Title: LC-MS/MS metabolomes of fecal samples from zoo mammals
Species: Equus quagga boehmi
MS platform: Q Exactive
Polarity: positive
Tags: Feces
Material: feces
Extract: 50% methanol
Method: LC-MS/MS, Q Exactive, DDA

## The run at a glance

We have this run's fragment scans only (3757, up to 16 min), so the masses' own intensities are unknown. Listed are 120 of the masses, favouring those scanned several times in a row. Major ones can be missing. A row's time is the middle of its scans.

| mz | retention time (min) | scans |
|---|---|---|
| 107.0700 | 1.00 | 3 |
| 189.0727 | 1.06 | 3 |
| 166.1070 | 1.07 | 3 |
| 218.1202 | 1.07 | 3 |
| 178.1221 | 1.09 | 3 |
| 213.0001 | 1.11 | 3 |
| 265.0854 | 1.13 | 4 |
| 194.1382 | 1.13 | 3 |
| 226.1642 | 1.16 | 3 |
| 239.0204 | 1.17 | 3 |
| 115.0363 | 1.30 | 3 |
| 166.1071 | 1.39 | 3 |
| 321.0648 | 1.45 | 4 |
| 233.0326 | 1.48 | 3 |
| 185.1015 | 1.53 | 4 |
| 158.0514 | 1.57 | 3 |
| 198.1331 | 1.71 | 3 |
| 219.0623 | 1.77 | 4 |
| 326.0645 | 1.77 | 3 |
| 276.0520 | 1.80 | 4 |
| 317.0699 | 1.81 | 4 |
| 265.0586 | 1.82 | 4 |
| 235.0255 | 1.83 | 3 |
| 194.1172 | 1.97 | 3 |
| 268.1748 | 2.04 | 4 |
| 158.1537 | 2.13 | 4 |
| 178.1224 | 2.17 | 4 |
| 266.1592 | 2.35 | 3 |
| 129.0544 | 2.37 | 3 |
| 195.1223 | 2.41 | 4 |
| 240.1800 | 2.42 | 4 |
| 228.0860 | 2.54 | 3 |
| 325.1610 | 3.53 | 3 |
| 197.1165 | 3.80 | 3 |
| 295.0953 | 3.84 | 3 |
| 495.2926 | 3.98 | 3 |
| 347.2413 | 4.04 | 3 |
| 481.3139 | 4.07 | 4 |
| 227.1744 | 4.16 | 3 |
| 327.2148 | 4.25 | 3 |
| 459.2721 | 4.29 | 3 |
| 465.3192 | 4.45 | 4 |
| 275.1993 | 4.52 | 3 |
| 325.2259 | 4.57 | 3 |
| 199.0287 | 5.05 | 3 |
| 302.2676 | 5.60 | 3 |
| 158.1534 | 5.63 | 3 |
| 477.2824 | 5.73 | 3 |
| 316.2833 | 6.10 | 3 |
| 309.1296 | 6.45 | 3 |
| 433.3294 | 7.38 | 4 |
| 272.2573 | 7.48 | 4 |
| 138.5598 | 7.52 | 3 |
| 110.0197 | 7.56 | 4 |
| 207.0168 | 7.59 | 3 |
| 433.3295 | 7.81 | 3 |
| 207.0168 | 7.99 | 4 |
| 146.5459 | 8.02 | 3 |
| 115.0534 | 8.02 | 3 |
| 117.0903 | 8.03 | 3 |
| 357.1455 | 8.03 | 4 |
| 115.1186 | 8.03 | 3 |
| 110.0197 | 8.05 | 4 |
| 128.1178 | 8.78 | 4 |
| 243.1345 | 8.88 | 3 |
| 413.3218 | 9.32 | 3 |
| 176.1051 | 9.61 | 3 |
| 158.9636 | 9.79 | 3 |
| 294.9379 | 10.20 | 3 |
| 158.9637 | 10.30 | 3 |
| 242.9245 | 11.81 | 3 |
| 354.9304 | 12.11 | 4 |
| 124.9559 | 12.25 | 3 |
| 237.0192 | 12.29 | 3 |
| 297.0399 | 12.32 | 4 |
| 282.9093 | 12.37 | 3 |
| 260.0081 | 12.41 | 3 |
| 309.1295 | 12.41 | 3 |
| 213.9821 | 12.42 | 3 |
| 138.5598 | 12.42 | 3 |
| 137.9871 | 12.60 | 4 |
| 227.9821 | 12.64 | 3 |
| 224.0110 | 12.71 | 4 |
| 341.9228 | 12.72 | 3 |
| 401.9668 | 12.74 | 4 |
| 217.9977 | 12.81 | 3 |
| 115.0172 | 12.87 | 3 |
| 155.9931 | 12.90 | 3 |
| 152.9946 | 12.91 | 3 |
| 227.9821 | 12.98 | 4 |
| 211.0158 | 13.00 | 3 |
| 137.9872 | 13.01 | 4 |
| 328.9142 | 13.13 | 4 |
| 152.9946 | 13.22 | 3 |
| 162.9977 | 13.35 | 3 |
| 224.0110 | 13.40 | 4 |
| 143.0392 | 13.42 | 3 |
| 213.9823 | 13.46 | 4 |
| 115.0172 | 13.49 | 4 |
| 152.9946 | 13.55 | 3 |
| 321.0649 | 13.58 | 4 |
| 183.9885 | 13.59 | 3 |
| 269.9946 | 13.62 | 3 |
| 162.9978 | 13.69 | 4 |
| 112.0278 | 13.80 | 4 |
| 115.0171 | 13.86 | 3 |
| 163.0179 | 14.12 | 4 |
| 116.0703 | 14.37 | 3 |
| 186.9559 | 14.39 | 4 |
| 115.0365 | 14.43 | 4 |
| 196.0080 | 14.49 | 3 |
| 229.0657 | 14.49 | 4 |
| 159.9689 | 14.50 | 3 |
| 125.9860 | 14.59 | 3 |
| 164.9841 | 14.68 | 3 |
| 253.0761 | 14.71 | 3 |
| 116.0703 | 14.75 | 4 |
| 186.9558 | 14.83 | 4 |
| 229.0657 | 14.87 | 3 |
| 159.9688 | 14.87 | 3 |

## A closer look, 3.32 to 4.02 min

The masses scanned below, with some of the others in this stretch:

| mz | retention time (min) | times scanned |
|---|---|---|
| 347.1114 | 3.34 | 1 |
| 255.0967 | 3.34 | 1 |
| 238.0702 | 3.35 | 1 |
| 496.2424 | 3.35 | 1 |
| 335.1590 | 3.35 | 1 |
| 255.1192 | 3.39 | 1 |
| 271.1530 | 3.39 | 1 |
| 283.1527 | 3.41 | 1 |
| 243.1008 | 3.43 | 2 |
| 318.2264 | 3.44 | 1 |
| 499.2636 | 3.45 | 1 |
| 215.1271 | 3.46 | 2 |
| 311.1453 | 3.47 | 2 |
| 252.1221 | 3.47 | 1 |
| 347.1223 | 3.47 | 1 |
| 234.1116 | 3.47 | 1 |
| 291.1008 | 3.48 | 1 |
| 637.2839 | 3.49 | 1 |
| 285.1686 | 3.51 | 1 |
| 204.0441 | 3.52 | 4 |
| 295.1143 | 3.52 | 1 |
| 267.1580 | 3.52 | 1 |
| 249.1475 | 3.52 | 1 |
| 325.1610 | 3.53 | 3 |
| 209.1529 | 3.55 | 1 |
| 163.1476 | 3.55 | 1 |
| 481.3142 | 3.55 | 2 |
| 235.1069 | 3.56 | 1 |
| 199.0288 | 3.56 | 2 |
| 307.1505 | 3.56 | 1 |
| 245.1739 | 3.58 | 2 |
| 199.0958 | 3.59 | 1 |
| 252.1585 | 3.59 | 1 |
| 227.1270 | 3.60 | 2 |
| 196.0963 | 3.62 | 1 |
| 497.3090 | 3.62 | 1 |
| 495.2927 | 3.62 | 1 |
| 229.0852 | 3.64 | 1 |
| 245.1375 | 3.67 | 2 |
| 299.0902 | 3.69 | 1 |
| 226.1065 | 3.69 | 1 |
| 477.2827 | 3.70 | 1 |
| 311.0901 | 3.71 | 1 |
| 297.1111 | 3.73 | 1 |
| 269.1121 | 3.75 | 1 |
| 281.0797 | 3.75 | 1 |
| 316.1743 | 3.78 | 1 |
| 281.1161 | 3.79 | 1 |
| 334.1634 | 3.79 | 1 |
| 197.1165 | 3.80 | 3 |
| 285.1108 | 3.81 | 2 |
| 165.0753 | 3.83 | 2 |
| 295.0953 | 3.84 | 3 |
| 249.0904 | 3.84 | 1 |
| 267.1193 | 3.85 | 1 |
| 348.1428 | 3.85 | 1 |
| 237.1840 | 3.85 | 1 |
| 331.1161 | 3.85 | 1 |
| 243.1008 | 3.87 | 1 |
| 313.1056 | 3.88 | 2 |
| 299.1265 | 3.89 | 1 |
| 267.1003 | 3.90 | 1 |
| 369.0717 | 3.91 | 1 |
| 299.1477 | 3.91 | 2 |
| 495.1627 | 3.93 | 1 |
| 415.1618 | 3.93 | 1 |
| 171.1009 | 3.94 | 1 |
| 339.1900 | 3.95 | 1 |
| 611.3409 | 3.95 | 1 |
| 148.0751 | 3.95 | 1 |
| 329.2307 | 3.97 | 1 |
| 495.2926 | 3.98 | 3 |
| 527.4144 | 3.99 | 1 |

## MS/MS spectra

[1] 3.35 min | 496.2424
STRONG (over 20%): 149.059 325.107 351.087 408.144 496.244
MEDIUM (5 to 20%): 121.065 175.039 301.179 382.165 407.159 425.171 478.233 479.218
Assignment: C27H34N3O6+; most likely C27H33N3O6 as [M+H]+. No structure assigned.
Candidates for C27H33N3O6 [M+H]+, with the chance of each: COc1ccc2cc1Oc1cc(cc(OC)c1O)C=CC(=O)NCCCCNCCCNC(=O)C=C2: 0.07 | COc1cc2ccc1Oc1cc(cc(OC)c1O)C=CC(=O)NCCCCNCCCNC(=O)C=C2 (in silico): 0.05 | COc1c2ccc(c1OC)Oc1cc(ccc1O)C=CC(=O)NCCCNCCCCNC(=O)C=C2: 0.04 | not listed: 0.84
Fragment ions: m/z 121.065 C8H9O+ | m/z 149.059 C9H9O2+ | m/z 175.039 C10H7O3+ | m/z 325.107 C19H17O5+ | m/z 351.087 C20H15O6+ | m/z 382.165 C22H24NO5+ | m/z 407.159 C23H23N2O5+ (loss of C4H11NO) | m/z 408.144 C23H22NO6+ (loss of C4H12N2) | m/z 425.171 C23H25N2O6+ (loss of C4H9N) | m/z 478.233 C27H32N3O5+ (loss of H2O) | m/z 479.218 C27H31N2O6+ (loss of NH3) | m/z 496.244 C27H34N3O6+ precursor

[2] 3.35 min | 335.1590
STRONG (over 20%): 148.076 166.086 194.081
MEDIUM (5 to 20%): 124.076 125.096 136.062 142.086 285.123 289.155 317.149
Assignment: Composition C17H23N2O5+; not identified further.
Fragment ions: m/z 124.076 C7H10NO+ | m/z 125.096 C8H13O+ | m/z 142.086 C7H12NO2+ | m/z 148.076 C9H10NO+ | m/z 166.086 C9H12NO2+ | m/z 194.081 C10H12NO3+ | m/z 285.123 C16H17N2O3+ | m/z 289.155 C16H21N2O3+ (loss of CH2O2) | m/z 317.149 C17H21N2O4+ (loss of H2O)

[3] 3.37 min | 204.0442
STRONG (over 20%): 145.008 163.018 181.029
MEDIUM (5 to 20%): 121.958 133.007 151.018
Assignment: Composition C14H6NO+; not identified further. Possibly formed in the source.

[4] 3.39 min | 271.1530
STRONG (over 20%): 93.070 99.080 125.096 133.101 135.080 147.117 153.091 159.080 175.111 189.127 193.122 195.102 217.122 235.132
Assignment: Composition C14H23O5+; not identified further.
Fragment ions: m/z 93.070 C7H9+ | m/z 99.080 C6H11O+ | m/z 125.096 C8H13O+ | m/z 133.101 C10H13+ | m/z 135.080 C9H11O+ | m/z 147.117 C11H15+ | m/z 153.091 C9H13O2+ | m/z 159.080 C11H11O+ | m/z 175.111 C12H15O+ | m/z 189.127 C13H17O+ | m/z 193.122 C12H17O2+ (loss of C2H6O3) | m/z 195.102 C11H15O3+ (loss of C3H8O2) | m/z 217.122 C14H17O2+ (loss of 3 H2O) | m/z 235.132 C14H19O3+ (loss of 2 H2O)

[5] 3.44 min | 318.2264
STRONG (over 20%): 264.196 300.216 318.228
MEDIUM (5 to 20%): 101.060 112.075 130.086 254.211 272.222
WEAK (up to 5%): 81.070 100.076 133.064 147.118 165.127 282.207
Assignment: C16H32NO5+; most likely C16H31NO5 as [M+H]+. No structure assigned.
Fragment ions: m/z 81.070 C6H9+ | m/z 100.076 C5H10NO+ | m/z 101.060 C5H9O2+ | m/z 112.075 C6H10NO+ | m/z 130.086 C6H12NO2+ | m/z 133.064 C9H9O+ | m/z 165.127 C11H17O+ | m/z 254.211 C15H28NO2+ (loss of CH2O2 + H2O) | m/z 264.196 C16H26NO2+ (loss of 3 H2O) | m/z 272.222 C15H30NO3+ (loss of CH2O2) | m/z 282.207 C16H28NO3+ (loss of 2 H2O) | m/z 300.216 C16H30NO4+ (loss of H2O) | m/z 318.228 C16H32NO5+ precursor

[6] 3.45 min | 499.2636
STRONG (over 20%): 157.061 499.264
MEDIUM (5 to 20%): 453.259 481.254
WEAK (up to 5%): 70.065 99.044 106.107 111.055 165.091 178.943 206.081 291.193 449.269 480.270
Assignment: Best formula C24H38N2O9 as [M+H]+; not identified further.
Fragment ions: m/z 70.065 C4H8N+ | m/z 99.044 C5H7O2+ | m/z 111.055 C5H7N2O+ | m/z 157.061 C6H9N2O3+ | m/z 165.091 C10H13O2+ | m/z 206.081 C11H12NO3+ | m/z 453.259 C23H37N2O7+ (loss of CH2O2) | m/z 481.254 C24H37N2O8+ (loss of H2O) | m/z 499.264 C24H39N2O9+ precursor

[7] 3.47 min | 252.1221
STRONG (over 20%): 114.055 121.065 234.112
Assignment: C13H18NO4+; most likely C13H17NO4 as [M+H]+. No structure assigned.
Candidates for C13H17NO4 [M+H]+, with the chance of each: 5-[2-(4-hydroxyphenyl)ethylamino]-5-oxopentanoic acid, O=C(O)CCCC(=O)NCCc1ccc(O)cc1 (in silico): 0.20 | not listed: 0.80
Fragment ions: m/z 114.055 C5H8NO2+ | m/z 121.065 C8H9O+ | m/z 234.112 C13H16NO3+ (loss of H2O)

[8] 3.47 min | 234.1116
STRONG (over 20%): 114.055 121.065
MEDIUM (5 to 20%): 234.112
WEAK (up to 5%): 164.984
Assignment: Comes out with scan 7, and the two masses fit one molecule, C13H17NO4, as [M+H]+ there and [M+H-H2O]+ here. The ion is then C13H16NO3+.
Fragment ions: m/z 114.055 C5H8NO2+ | m/z 121.065 C8H9O+ | m/z 234.112 C13H16NO3+ precursor

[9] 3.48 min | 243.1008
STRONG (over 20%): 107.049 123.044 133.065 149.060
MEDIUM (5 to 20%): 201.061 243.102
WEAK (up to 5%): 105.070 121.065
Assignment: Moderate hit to Equol, Oc1ccc(C2COc3cc(O)ccc3C2)cc1; C15H14O3 as [M+H]+. The formula is firmer than the structure. Belongs to Isoflavonoids.
Fragment ions: m/z 105.070 C8H9+ | m/z 107.049 C7H7O+ | m/z 121.065 C8H9O+ | m/z 123.044 C7H7O2+ | m/z 133.065 C9H9O+ | m/z 149.060 C9H9O2+ (loss of C6H6O) | m/z 243.102 C15H15O3+ precursor

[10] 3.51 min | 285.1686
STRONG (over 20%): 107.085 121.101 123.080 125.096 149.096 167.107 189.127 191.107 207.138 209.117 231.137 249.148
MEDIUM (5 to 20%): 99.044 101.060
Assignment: Composition C15H25O5+; not identified further.
Fragment ions: m/z 99.044 C5H7O2+ | m/z 101.060 C5H9O2+ | m/z 107.085 C8H11+ | m/z 121.101 C9H13+ | m/z 123.080 C8H11O+ | m/z 125.096 C8H13O+ | m/z 149.096 C10H13O+ | m/z 167.107 C10H15O2+ | m/z 189.127 C13H17O+ | m/z 191.107 C12H15O2+ | m/z 207.138 C13H19O2+ (loss of C2H6O3) | m/z 209.117 C12H17O3+ (loss of C3H8O2) | m/z 231.137 C15H19O2+ (loss of 3 H2O) | m/z 249.148 C15H21O3+ (loss of 2 H2O)

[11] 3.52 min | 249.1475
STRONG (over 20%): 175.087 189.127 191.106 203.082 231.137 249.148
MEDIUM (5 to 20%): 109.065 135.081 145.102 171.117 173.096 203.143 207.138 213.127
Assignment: C15H21O3+; most likely C15H20O3 as [M+H]+. No structure assigned.
Candidates for C15H24O5 [M+H-2H2O]+, with the chance of each: Dihydroartemisinin, CC1CCC2C(C)C(O)OC3OC4(C)CCC1C32OO4: 0.13 | not listed: 0.87
Fragment ions: m/z 109.065 C7H9O+ | m/z 135.081 C9H11O+ | m/z 145.102 C11H13+ | m/z 171.117 C13H15+ (loss of C2H6O3) | m/z 173.096 C12H13O+ (loss of C3H8O2) | m/z 189.127 C13H17O+ (loss of C2H4O2) | m/z 191.106 C12H15O2+ (loss of C3H6O) | m/z 203.143 C14H19O+ (loss of CH2O2) | m/z 207.138 C13H19O2+ (loss of C2H2O) | m/z 213.127 C15H17O+ (loss of 2 H2O) | m/z 231.137 C15H19O2+ (loss of H2O) | m/z 249.148 C15H21O3+ precursor

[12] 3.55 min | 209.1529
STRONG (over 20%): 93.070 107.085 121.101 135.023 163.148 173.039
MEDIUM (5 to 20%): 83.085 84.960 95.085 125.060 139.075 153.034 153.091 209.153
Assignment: Composition C13H21O2+; not identified further.
Fragment ions: m/z 83.085 C6H11+ | m/z 93.070 C7H9+ | m/z 95.085 C7H11+ | m/z 107.085 C8H11+ | m/z 121.101 C9H13+ (loss of C4H8O2) | m/z 125.060 C7H9O2+ (loss of C6H12) | m/z 139.075 C8H11O2+ (loss of C5H10) | m/z 153.091 C9H13O2+ (loss of C4H8) | m/z 163.148 C12H19+ (loss of CH2O2) | m/z 209.153 C13H21O2+ precursor

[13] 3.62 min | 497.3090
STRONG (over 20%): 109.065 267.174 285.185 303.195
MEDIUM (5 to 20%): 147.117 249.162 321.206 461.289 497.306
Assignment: C27H45O8+; most likely C27H44O8 as [M+H]+. No structure assigned.
Fragment ions: m/z 109.065 C7H9O+ | m/z 147.117 C11H15+ | m/z 267.174 C19H23O+ | m/z 303.195 C19H27O3+ | m/z 321.206 C19H29O4+ | m/z 461.289 C27H41O6+ (loss of 2 H2O) | m/z 497.306 C27H45O8+ precursor

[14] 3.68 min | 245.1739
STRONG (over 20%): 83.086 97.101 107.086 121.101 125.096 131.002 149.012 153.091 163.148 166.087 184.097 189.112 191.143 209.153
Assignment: C13H25O4+; most likely C13H24O4 as [M+H]+. No structure assigned.
Candidates for C13H24O4 [M+H]+, with the chance of each: Brassylic acid, O=C(O)CCCCCCCCCCCC(=O)O: 0.15 | not listed: 0.85
Fragment ions: m/z 83.086 C6H11+ | m/z 97.101 C7H13+ | m/z 107.086 C8H11+ | m/z 121.101 C9H13+ | m/z 125.096 C8H13O+ | m/z 163.148 C12H19+ | m/z 189.112 C9H17O4+ (loss of C4H8) | m/z 191.143 C13H19O+ (loss of 3 H2O) | m/z 209.153 C13H21O2+ (loss of 2 H2O)

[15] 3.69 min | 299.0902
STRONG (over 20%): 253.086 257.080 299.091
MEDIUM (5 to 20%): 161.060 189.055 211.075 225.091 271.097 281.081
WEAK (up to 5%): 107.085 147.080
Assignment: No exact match. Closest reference: 3,4-dihydroxyphenylglycol, OCC(O)c1ccc(O)c(O)c1 ([M+H-H2O]+ 153.0546), shifted by +146.0368 (+C9H6O2). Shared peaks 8, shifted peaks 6. Ion formula C17H15O5+. The scaffold is a hypothesis.
Fragment ions: m/z 225.091 C15H13O2+ (loss of C2H2O3) | m/z 253.086 C16H13O3+ (loss of CH2O2) | m/z 257.080 C15H13O4+ (loss of C2H2O) | m/z 271.097 C16H15O4+ (loss of CO) | m/z 281.081 C17H13O4+ (loss of H2O) | m/z 299.091 C17H15O5+ precursor

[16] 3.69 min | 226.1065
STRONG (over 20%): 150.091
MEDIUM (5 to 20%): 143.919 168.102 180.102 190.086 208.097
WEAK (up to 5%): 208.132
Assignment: C11H16NO4+; most likely C11H15NO4 as [M+H]+. No structure assigned.
Fragment ions: m/z 150.091 C9H12NO+ (loss of C2H4O3) | m/z 168.102 C9H14NO2+ (loss of C2H2O2) | m/z 180.102 C10H14NO2+ (loss of CH2O2) | m/z 190.086 C11H12NO2+ (loss of 2 H2O) | m/z 208.097 C11H14NO3+ (loss of H2O)

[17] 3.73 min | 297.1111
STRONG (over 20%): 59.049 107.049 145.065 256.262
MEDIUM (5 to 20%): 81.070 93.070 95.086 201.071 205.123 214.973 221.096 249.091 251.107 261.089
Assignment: C18H17O4+; most likely C18H16O4 as [M+H]+. No structure assigned.
Fragment ions: m/z 59.049 C3H7O+ | m/z 81.070 C6H9+ | m/z 93.070 C7H9+ | m/z 95.086 C7H11+ | m/z 107.049 C7H7O+ | m/z 145.065 C10H9O+ | m/z 221.096 C16H13O+ (loss of C2H4O3) | m/z 249.091 C17H13O2+ (loss of CH4O2) | m/z 251.107 C17H15O2+ (loss of CH2O2)

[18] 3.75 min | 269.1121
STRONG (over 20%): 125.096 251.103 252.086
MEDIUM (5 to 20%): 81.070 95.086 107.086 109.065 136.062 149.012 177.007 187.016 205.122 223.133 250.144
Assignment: Composition C12H17N2O5+; not identified further.
Fragment ions: m/z 81.070 C6H9+ | m/z 95.086 C7H11+ | m/z 107.086 C8H11+ | m/z 109.065 C7H9O+ | m/z 125.096 C8H13O+ | m/z 251.103 C12H15N2O4+ (loss of H2O) | m/z 252.086 C12H14NO5+ (loss of NH3)

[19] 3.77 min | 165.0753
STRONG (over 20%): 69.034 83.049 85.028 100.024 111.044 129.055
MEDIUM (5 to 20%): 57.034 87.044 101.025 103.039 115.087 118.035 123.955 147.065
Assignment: Composition C6H13O5+; not identified further.
Fragment ions: m/z 57.034 C3H5O+ | m/z 69.034 C4H5O+ | m/z 83.049 C5H7O+ | m/z 85.028 C4H5O2+ | m/z 87.044 C4H7O2+ (loss of C2H6O3) | m/z 103.039 C4H7O3+ (loss of C2H6O2) | m/z 111.044 C6H7O2+ (loss of 3 H2O) | m/z 129.055 C6H9O3+ (loss of 2 H2O) | m/z 147.065 C6H11O4+ (loss of H2O)

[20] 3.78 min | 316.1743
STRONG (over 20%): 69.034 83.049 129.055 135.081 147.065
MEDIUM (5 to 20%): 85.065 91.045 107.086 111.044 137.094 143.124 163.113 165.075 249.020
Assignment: C15H26NO6+; most likely C15H22O6 as [M+NH4]+. No structure assigned.
Fragment ions: m/z 69.034 C4H5O+ | m/z 83.049 C5H7O+ | m/z 85.065 C5H9O+ | m/z 107.086 C8H11+ | m/z 111.044 C6H7O2+ | m/z 129.055 C6H9O3+ | m/z 135.081 C9H11O+ | m/z 147.065 C6H11O4+ | m/z 163.113 C11H15O+ | m/z 165.075 C6H13O5+

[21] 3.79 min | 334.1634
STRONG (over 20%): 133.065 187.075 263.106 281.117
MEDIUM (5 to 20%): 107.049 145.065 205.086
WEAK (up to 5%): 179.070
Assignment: Composition C18H24NO5+; not identified further.
Fragment ions: m/z 107.049 C7H7O+ | m/z 133.065 C9H9O+ | m/z 145.065 C10H9O+ | m/z 179.070 C10H11O3+ | m/z 187.075 C12H11O2+ | m/z 205.086 C12H13O3+ | m/z 263.106 C18H15O2+ | m/z 281.117 C18H17O3+ (loss of 2 H2O + NH3)

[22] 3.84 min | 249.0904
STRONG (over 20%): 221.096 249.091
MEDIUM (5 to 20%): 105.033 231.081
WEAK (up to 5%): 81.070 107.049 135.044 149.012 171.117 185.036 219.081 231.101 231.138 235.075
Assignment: Composition C17H13O2+; not identified further.
Fragment ions: m/z 105.033 C7H5O+ | m/z 107.049 C7H7O+ | m/z 135.044 C8H7O2+ | m/z 219.081 C16H11O+ (loss of CH2O) | m/z 221.096 C16H13O+ (loss of CO) | m/z 231.081 C17H11O+ (loss of H2O) | m/z 235.075 C16H11O2+ (loss of CH2) | m/z 249.091 C17H13O2+ precursor

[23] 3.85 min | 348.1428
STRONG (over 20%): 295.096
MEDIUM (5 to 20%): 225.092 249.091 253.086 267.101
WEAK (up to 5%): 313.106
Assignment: Composition C18H22NO6+; not identified further.
Fragment ions: m/z 225.092 C15H13O2+ | m/z 249.091 C17H13O2+ | m/z 253.086 C16H13O3+ | m/z 267.101 C17H15O3+ | m/z 295.096 C18H15O4+ (loss of 2 H2O + NH3)

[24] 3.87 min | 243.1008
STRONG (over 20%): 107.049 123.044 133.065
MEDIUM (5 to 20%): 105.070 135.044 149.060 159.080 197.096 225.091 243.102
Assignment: Level 2: Equol | C15H14O3 | [M+H]+ | Oc1ccc(C2COc3cc(O)ccc3C2)cc1. Belongs to Phenylpropanoids and polyketides > Isoflavonoids.
Fragment ions: m/z 105.070 C8H9+ | m/z 107.049 C7H7O+ hydroxybenzyl | m/z 123.044 C7H7O2+ | m/z 133.065 C9H9O+ | m/z 135.044 C8H7O2+ | m/z 149.060 C9H9O2+ (loss of C6H6O) | m/z 243.102 C15H15O3+ precursor

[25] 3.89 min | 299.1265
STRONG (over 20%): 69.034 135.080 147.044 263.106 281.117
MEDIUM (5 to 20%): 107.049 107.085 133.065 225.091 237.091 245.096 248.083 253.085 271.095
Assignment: [M+H]+ of C18H18O4; best candidate, uncertain: Enterolactone, O=C1OCC(Cc2cccc(O)c2)C1Cc1cccc(O)c1.
Candidates for C18H18O4 [M+H]+, with the chance of each: Enterolactone, O=C1OCC(Cc2cccc(O)c2)C1Cc1cccc(O)c1: 0.70 | not listed: 0.30
Fragment ions: m/z 69.034 C4H5O+ | m/z 107.049 C7H7O+ | m/z 107.085 C8H11+ | m/z 133.065 C9H9O+ | m/z 135.080 C9H11O+ | m/z 147.044 C9H7O2+ | m/z 225.091 C15H13O2+ (loss of C3H6O2) | m/z 237.091 C16H13O2+ (loss of C2H6O2) | m/z 245.096 C18H13O+ (loss of 3 H2O) | m/z 248.083 C17H12O2+• | m/z 253.085 C16H13O3+ (loss of C2H6O) | m/z 263.106 C18H15O2+ (loss of 2 H2O) | m/z 281.117 C18H17O3+ (loss of H2O)

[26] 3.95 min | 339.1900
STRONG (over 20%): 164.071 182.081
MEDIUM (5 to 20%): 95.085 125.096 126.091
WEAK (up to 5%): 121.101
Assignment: Ion formula probably C17H27N2O5+.
Fragment ions: m/z 95.085 C7H11+ | m/z 121.101 C9H13+ | m/z 125.096 C8H13O+ | m/z 126.091 C7H12NO+ | m/z 164.071 C9H10NO2+ | m/z 182.081 C9H12NO3+

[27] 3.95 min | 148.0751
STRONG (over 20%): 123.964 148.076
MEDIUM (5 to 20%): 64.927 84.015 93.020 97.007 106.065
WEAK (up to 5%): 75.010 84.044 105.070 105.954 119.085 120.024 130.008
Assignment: C9H10NO+; most likely C9H9NO as [M+H]+. No structure assigned.

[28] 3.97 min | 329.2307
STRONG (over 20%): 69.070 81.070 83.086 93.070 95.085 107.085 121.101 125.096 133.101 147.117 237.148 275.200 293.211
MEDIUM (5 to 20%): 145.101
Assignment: Composition C18H33O5+; not identified further.
Fragment ions: m/z 69.070 C5H9+ | m/z 81.070 C6H9+ | m/z 83.086 C6H11+ | m/z 93.070 C7H9+ | m/z 95.085 C7H11+ | m/z 107.085 C8H11+ | m/z 121.101 C9H13+ | m/z 125.096 C8H13O+ | m/z 133.101 C10H13+ | m/z 145.101 C11H13+ | m/z 147.117 C11H15+ | m/z 275.200 C18H27O2+ (loss of 3 H2O) | m/z 293.211 C18H29O3+ (loss of 2 H2O)

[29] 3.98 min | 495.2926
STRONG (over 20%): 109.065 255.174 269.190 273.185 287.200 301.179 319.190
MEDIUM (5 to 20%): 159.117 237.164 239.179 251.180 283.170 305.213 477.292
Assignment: Ion formula probably C27H43O8+.
Fragment ions: m/z 109.065 C7H9O+ | m/z 159.117 C12H15+ | m/z 237.164 C18H21+ | m/z 239.179 C18H23+ | m/z 251.180 C19H23+ | m/z 255.174 C18H23O+ | m/z 269.190 C19H25O+ | m/z 273.185 C18H25O2+ | m/z 287.200 C19H27O2+ | m/z 301.179 C19H25O3+ | m/z 319.190 C19H27O4+

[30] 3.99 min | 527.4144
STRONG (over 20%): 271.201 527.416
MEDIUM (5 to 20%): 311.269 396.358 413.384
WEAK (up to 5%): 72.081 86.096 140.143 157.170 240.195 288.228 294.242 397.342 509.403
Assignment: Ion formula probably C28H55N4O5+.
Fragment ions: m/z 72.081 C4H10N+ | m/z 86.096 C5H12N+ | m/z 140.143 C9H18N+ | m/z 157.170 C9H21N2+ | m/z 271.201 C14H27N2O3+ | m/z 288.228 C14H30N3O3+ | m/z 294.242 C18H32NO2+ | m/z 311.269 C18H35N2O2+ | m/z 396.358 C23H46N3O2+ | m/z 397.342 C23H45N2O3+ | m/z 413.384 C23H49N4O2+ | m/z 527.416 C28H55N4O5+ precursor

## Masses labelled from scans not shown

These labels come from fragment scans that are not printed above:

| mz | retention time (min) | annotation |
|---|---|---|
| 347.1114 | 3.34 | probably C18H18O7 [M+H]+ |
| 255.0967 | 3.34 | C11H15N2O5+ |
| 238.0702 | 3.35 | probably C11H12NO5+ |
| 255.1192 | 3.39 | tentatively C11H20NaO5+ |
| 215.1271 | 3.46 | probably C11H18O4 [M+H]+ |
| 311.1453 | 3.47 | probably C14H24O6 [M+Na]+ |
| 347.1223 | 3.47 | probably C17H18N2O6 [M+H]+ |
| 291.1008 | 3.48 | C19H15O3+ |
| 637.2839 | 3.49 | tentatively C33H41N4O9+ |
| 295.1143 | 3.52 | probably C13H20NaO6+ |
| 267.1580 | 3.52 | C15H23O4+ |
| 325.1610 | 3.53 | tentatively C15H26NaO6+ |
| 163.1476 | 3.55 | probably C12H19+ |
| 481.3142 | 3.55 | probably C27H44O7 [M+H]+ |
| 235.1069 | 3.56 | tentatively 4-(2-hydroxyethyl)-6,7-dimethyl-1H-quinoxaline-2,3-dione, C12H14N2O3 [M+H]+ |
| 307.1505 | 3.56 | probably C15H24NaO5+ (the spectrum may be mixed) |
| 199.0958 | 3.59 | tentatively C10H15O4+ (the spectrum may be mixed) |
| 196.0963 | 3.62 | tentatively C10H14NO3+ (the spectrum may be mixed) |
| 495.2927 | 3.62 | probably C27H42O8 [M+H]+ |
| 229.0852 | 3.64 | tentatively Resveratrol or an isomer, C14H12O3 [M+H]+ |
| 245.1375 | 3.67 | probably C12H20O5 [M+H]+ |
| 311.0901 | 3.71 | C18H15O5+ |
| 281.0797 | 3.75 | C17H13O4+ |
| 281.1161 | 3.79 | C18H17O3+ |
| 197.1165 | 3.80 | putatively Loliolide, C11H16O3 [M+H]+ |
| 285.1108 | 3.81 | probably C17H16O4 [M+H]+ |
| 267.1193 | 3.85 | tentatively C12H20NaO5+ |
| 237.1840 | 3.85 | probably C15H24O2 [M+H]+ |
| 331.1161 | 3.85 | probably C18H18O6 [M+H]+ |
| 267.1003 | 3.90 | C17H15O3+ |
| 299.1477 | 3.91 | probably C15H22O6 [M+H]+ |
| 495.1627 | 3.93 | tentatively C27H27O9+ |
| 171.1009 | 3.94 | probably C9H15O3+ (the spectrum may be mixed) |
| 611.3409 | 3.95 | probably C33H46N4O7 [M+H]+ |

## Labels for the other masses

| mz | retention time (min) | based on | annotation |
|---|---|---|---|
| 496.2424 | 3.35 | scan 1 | probably C27H33N3O6 [M+H]+ |
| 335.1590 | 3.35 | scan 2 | C17H23N2O5+ |
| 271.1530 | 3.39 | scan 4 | C14H23O5+ |
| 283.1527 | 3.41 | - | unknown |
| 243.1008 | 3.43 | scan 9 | tentatively Equol or an isomer, C15H14O3 [M+H]+ |
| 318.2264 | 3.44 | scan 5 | probably C16H31NO5 [M+H]+ |
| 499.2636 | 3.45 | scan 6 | probably C24H38N2O9 [M+H]+ |
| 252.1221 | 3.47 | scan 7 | probably C13H17NO4 [M+H]+ |
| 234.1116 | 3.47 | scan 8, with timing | probably [M+H-H2O]+ of the molecule that gives 252.1221 (C13H17NO4) |
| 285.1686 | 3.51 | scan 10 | C15H25O5+ |
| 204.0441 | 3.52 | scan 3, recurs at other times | probably C14H6NO+ (perhaps background, or a peak's tail) |
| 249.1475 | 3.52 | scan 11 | probably C15H20O3 [M+H]+ |
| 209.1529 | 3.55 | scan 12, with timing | probably [M+H-2H2O]+ of the molecule that gives 245.1739 (C13H24O4) |
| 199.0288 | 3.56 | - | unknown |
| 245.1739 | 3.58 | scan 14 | probably C13H24O4 [M+H]+ |
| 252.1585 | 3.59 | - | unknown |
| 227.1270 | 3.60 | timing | probably [M+H-H2O]+ of the molecule that gives 245.1375 (C12H20O5) |
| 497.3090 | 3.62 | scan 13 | probably C27H44O8 [M+H]+ |
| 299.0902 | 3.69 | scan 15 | C17H15O5+ |
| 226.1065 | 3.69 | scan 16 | probably C11H15NO4 [M+H]+ |
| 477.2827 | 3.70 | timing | probably [M+H-H2O]+ of the molecule that gives 495.2927 (C27H42O8) |
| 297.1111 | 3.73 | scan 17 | probably C18H16O4 [M+H]+ |
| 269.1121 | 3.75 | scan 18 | C12H17N2O5+ |
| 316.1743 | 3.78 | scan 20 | probably C15H22O6 [M+NH4]+ |
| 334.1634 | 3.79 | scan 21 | C18H24NO5+ |
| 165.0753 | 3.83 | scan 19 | C6H13O5+ |
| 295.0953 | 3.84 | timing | probably [M+H-2H2O]+ of the molecule that gives 331.1161 (C18H18O6) |
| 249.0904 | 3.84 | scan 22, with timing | probably [M+H-2H2O]+ of the molecule that gives 285.1108 (C17H16O4) |
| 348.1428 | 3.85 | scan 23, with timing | probably [M+NH4]+ of the molecule that gives 331.1161 (C18H18O6) |
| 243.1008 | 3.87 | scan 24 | putatively Equol, C15H14O3 [M+H]+ |
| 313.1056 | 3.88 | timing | probably [M+H-H2O]+ of the molecule that gives 331.1161 (C18H18O6) |
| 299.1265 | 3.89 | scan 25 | tentatively Enterolactone, C18H18O4 [M+H]+ |
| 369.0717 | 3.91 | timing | probably [M+K]+ of the molecule that gives 331.1161 (C18H18O6) |
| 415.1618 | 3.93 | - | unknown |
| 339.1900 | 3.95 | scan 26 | tentatively C17H27N2O5+ |
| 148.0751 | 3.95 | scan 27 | probably C9H9NO [M+H]+ |
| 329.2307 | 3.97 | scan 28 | C18H33O5+ |
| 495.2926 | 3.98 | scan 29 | tentatively C27H43O8+ |
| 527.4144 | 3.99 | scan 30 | tentatively C28H55N4O5+ |

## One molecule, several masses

- At 3.47 min, 2 masses probably come from one molecule, C13H17NO4: 252.1221 [M+H]+ and 234.1116 [M+H-H2O]+.
- At 3.58 min, 2 masses probably come from one molecule, C13H24O4: 245.1739 [M+H]+ and 209.1529 [M+H-2H2O]+.
- At 3.62 min, 2 masses probably come from one molecule, C27H42O8: 495.2927 [M+H]+ and 477.2827 [M+H-H2O]+.
- At 3.67 min, 2 masses probably come from one molecule, C12H20O5: 245.1375 [M+H]+ and 227.1270 [M+H-H2O]+.
- At 3.81 min, 2 masses probably come from one molecule, C17H16O4: 285.1108 [M+H]+ and 249.0904 [M+H-2H2O]+.
- At 3.85 min, 5 masses probably come from one molecule, C18H18O6: 331.1161 [M+H]+, 348.1428 [M+NH4]+, 369.0717 [M+K]+, 313.1056 [M+H-H2O]+ and 295.0953 [M+H-2H2O]+.